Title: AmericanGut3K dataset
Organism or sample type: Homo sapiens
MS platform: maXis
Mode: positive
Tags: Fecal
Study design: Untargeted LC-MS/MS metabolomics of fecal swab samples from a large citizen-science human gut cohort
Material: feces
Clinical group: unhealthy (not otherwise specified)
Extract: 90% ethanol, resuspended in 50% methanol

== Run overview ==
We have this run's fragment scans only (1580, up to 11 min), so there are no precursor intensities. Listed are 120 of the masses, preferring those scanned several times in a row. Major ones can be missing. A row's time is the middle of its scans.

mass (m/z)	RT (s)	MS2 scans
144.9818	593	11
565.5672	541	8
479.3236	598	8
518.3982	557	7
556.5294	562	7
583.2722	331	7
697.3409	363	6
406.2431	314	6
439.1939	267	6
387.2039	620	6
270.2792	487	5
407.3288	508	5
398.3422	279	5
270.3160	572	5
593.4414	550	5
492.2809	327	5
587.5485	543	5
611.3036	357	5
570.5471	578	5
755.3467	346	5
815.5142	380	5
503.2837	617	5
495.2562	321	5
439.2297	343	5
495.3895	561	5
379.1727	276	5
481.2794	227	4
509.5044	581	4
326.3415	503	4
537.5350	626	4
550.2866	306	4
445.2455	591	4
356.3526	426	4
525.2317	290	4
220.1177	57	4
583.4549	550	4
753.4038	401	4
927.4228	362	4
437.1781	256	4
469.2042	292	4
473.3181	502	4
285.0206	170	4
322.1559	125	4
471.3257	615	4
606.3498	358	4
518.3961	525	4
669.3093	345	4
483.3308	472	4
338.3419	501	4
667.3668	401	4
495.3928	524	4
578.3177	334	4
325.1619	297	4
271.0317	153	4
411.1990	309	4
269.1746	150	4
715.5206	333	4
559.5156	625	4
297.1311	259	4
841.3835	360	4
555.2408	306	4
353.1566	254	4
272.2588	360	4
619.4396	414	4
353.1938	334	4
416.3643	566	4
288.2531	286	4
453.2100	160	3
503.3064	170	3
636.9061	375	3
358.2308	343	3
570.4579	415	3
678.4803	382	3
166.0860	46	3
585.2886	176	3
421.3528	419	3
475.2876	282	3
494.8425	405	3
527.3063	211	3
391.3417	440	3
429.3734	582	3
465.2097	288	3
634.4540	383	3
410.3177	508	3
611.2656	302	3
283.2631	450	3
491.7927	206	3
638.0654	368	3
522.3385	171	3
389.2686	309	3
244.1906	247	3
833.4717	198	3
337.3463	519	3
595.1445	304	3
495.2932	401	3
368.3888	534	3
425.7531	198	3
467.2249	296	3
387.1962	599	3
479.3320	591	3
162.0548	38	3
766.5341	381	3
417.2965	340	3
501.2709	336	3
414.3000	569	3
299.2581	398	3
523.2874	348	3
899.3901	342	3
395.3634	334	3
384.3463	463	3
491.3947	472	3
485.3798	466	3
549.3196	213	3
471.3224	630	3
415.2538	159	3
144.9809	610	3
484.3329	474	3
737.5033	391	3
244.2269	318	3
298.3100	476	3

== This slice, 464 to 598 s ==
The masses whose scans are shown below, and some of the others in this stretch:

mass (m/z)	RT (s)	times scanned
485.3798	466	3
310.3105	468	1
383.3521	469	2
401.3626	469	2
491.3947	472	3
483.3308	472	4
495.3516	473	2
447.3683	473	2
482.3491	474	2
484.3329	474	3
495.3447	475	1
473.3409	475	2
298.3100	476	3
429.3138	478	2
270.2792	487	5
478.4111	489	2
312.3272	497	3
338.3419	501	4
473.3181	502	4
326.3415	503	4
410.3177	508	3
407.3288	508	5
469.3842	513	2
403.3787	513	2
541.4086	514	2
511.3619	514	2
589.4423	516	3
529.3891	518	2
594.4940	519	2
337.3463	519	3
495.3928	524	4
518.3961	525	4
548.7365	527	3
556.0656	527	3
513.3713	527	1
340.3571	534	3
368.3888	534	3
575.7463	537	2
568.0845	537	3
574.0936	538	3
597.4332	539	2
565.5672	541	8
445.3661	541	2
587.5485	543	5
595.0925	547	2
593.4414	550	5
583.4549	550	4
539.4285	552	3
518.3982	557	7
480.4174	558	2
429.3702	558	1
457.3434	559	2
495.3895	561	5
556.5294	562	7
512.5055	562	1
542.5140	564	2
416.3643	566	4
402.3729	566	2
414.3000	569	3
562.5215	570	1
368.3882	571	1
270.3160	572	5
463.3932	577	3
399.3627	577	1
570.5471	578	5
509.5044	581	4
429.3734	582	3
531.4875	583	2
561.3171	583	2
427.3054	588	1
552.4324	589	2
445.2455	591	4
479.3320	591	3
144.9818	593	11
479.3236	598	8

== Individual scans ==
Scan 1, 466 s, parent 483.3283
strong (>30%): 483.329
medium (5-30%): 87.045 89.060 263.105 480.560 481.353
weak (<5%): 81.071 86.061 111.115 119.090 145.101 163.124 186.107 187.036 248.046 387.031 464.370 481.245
By mass alone: 145.101 C11H13+, 89.060 C4H9O2+, 87.045 C4H7O2+, 86.061 C4H8NO+. Often a marker: 89.060 (polyethylene glycol unit); isomers are possible.

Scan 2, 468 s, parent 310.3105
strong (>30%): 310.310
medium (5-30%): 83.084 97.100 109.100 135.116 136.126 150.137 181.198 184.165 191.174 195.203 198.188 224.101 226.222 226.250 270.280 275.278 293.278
Best ion formula, uncertain: C20H40NO+.

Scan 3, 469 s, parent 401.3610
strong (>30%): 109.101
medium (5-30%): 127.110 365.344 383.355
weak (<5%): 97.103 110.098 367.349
Best ion formula, uncertain: C24H49O4+. This ion alone may not settle the call.
Peak assignments: 109.101 = C8H13+

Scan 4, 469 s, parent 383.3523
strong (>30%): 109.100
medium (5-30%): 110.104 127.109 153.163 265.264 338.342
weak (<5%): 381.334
The ion is C24H47O3+. This scan alone may not settle the call.

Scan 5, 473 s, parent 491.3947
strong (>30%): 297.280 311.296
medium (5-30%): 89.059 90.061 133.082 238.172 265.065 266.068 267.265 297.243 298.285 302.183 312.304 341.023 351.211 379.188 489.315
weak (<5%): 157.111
Likely formula C27H54O7 ([M+H]+, ion C27H55O7+). This scan alone may not settle the call.
Peak assignments: 311.296 = C20H39O2+; 297.280 = C19H37O2+
Structure candidates for C27H54O7 [M+H]+, most likely first: CCCCCCCCCCCCCCCCC(=O)OCCOCCOCCOCCOCCO (in silico): 0.15; none of these: 0.85

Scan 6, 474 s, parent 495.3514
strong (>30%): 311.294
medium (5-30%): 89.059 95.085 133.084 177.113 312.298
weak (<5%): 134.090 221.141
By mass alone: 95.085 C7H11+, 89.059 C4H9O2+.

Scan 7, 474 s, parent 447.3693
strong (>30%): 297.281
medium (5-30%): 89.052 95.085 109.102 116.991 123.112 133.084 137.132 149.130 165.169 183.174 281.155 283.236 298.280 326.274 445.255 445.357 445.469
By mass alone: 137.132 C10H17+, 95.085 C7H11+.

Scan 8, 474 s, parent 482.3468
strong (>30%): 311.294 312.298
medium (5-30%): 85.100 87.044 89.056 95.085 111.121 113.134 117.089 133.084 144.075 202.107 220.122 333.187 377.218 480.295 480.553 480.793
By mass alone: 95.085 C7H11+, 87.044 C4H7O2+, 85.100 C6H13+.

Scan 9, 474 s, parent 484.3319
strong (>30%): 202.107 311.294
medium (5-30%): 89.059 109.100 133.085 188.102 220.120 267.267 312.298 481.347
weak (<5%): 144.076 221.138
By mass alone: 109.100 C8H13+, 89.059 C4H9O2+.

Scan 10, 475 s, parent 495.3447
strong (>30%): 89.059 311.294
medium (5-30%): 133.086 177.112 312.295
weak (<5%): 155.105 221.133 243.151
Best ion formula, uncertain: C32H47O4+. This scan alone may not settle the call.
Peak assignments: 311.294 = C20H39O2+; 221.133 = C17H17+

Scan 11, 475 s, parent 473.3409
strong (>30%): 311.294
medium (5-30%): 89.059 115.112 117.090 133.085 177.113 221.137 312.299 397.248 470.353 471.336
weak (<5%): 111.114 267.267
By mass alone: 115.112 C7H15O+, 89.059 C4H9O2+. Often a marker: 89.059 (polyethylene glycol unit); isomers are possible.

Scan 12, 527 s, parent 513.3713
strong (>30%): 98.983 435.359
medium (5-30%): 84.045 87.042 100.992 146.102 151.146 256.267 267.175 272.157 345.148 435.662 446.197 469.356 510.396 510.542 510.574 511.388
By mass alone: 84.045 C4H6NO+.

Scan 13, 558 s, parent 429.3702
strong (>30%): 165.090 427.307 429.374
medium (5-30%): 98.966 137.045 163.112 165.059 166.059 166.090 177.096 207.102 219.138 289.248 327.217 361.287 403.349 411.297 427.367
The ion is C29H49O2+. This scan alone may not settle the call.

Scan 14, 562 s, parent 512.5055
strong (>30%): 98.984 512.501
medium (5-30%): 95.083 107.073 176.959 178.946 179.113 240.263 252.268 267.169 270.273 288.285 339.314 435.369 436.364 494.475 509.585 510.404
The ion is C32H66NO3+. This scan alone may not settle the call. Some main peaks are unassigned, so the spectrum may be mixed.

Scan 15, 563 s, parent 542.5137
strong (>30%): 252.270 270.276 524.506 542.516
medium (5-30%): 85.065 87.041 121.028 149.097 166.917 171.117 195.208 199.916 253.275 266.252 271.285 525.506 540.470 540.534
The ion is C33H68NO4+. This scan alone may not settle the call.

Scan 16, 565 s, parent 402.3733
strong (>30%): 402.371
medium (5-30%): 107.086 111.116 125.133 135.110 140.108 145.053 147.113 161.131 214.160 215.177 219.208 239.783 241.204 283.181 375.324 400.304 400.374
Best ion formula, uncertain: C27H48NO+. This scan alone may not settle the call.

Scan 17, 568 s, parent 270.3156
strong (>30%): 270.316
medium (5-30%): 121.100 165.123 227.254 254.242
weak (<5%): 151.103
Best ion formula, uncertain: C18H40N+.

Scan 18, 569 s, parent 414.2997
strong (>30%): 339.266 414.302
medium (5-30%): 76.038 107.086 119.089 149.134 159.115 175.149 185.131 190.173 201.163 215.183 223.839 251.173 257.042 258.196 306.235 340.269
The ion is C26H40NO3+.

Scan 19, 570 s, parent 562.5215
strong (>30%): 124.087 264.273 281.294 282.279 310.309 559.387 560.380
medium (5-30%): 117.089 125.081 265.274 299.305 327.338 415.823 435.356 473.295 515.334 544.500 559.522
Best ion formula, uncertain: C36H68NO3+. This scan alone may not settle the call.

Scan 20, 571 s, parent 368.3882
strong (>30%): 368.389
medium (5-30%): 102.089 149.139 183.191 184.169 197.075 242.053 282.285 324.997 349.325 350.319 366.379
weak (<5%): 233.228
Best ion formula, uncertain: C24H50NO+. This scan alone may not settle the call.

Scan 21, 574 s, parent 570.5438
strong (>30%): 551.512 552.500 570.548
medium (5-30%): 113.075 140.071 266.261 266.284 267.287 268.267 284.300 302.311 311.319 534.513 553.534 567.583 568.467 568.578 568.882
Best ion formula, uncertain: C35H72NO4+.

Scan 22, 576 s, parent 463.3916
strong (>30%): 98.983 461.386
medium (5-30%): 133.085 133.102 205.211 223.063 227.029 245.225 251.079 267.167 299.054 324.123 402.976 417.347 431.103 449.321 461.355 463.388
Best ion formula, uncertain: C26H56O4P+.
Peak assignments: 463.388 = precursor; 417.347 = C24H50O3P+ loss of C2H6O; 245.225 = C18H29+; 133.102 = C10H13+; 98.983 = H4O4P+
Structure candidates for C26H55O4P [M+H]+, most likely first: ditridecyl hydrogen phosphate, CCCCCCCCCCCCCOP(=O)(O)OCCCCCCCCCCCCC: 0.16; hexacosyl dihydrogen phosphate, CCCCCCCCCCCCCCCCCCCCCCCCCCOP(=O)(O)O: 0.05; bis(11-methyldodecyl) hydrogen phosphate, CC(C)CCCCCCCCCCOP(=O)(O)OCCCCCCCCCCC(C)C: 0.04; none of these: 0.75

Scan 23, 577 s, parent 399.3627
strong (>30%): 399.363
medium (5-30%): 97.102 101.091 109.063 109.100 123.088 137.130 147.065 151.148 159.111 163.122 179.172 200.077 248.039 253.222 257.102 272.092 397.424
The ion is C28H47O+. This scan alone may not settle the call.

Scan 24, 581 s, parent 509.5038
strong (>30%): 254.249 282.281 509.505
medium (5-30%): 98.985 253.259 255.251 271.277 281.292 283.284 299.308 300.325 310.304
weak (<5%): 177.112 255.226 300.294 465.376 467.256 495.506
Best ion formula, uncertain: C32H65N2O2+. This scan alone may not settle the call.

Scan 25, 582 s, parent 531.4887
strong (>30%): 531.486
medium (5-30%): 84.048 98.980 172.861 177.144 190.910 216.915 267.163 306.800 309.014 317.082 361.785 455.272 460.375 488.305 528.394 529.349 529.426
Best ion formula, uncertain: C32H64N2NaO2+. This ion alone may not settle the call.

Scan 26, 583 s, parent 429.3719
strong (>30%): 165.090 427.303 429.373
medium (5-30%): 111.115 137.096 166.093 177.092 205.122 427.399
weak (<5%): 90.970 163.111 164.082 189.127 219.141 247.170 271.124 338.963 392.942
The ion is C29H49O2+.

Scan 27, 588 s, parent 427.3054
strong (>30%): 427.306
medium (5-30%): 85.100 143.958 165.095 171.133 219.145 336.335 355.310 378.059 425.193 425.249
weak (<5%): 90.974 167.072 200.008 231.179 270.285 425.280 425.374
Best ion formula, uncertain: C25H39N4O2+. This scan alone may not settle the call.

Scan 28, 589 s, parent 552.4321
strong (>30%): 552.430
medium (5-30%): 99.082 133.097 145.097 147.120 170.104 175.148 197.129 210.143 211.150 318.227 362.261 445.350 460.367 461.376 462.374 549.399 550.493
By mass alone: 145.097 C6H13N2O2+.

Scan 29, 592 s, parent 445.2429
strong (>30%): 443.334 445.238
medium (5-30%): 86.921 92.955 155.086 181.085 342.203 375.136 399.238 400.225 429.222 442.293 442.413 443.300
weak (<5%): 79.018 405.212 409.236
Neutral losses: CH2O2 to 399.238. By mass alone: 155.086 C12H11+, 79.018 C5H3O+.

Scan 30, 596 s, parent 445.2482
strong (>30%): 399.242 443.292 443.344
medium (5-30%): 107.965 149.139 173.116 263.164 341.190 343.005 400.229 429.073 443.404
Neutral losses: CH2O2 to 399.242. By mass alone: 149.139 C5H17N4O+.

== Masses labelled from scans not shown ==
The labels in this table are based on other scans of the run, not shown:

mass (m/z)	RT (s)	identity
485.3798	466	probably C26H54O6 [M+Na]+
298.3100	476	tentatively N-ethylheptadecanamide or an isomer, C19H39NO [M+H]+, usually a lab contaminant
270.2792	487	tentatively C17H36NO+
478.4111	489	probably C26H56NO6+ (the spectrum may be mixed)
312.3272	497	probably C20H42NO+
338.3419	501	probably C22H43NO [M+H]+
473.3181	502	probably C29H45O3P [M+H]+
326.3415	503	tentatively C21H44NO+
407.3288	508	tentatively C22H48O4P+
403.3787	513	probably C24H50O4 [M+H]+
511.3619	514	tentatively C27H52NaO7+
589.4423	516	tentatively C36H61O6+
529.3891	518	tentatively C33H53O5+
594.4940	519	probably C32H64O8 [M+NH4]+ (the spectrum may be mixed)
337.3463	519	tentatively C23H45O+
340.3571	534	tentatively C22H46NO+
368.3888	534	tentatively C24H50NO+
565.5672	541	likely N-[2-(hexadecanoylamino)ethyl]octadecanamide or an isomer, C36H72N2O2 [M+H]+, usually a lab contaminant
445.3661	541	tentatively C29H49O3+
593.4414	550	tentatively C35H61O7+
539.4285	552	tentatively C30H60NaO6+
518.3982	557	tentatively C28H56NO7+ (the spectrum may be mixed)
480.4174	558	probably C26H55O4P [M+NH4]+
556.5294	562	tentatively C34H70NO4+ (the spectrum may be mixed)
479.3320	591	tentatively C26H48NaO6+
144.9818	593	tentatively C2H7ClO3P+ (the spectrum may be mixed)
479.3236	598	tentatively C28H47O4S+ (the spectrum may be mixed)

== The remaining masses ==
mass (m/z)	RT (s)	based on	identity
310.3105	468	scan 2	tentatively C20H40NO+
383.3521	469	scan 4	probably C24H47O3+
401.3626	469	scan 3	tentatively C24H49O4+
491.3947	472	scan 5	probably C27H54O7 [M+H]+
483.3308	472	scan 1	not assigned
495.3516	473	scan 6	not assigned
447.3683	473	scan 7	not assigned
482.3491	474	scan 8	not assigned
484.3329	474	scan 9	not assigned
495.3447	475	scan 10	tentatively C32H47O4+
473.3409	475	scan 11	not assigned
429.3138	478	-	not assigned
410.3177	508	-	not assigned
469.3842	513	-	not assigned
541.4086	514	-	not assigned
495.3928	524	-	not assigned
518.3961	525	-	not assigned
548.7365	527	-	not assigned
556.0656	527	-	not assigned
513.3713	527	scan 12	not assigned
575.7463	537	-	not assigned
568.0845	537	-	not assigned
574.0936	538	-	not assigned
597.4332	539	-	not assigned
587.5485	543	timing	probably [M+Na]+ of the molecule that gives 565.5672 (likely N-[2-(hexadecanoylamino)ethyl]octadecanamide or an isomer), usually a lab contaminant
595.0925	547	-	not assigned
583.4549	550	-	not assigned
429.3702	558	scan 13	probably C29H49O2+
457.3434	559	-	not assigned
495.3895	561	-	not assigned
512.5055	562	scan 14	probably C32H66NO3+ (the spectrum may be mixed)
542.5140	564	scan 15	probably C33H68NO4+
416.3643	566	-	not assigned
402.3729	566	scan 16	tentatively C27H48NO+
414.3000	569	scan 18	probably C26H40NO3+
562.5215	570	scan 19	tentatively C36H68NO3+
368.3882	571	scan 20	tentatively C24H50NO+
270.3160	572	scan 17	tentatively C18H40N+
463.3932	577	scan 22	tentatively C26H56O4P+
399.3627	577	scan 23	probably C28H47O+
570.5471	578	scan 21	tentatively C35H72NO4+
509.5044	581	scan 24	tentatively C32H65N2O2+
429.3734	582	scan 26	probably C29H49O2+
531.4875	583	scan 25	tentatively C32H64N2NaO2+
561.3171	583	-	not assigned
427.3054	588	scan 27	tentatively C25H39N4O2+
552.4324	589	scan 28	not assigned
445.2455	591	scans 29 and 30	not assigned

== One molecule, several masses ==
- At 541 s, 2 masses probably come from one molecule, likely N-[2-(hexadecanoylamino)ethyl]octadecanamide or an isomer (C36H72N2O2), usually a lab contaminant: 565.5672 [M+H]+ and 587.5485 [M+Na]+.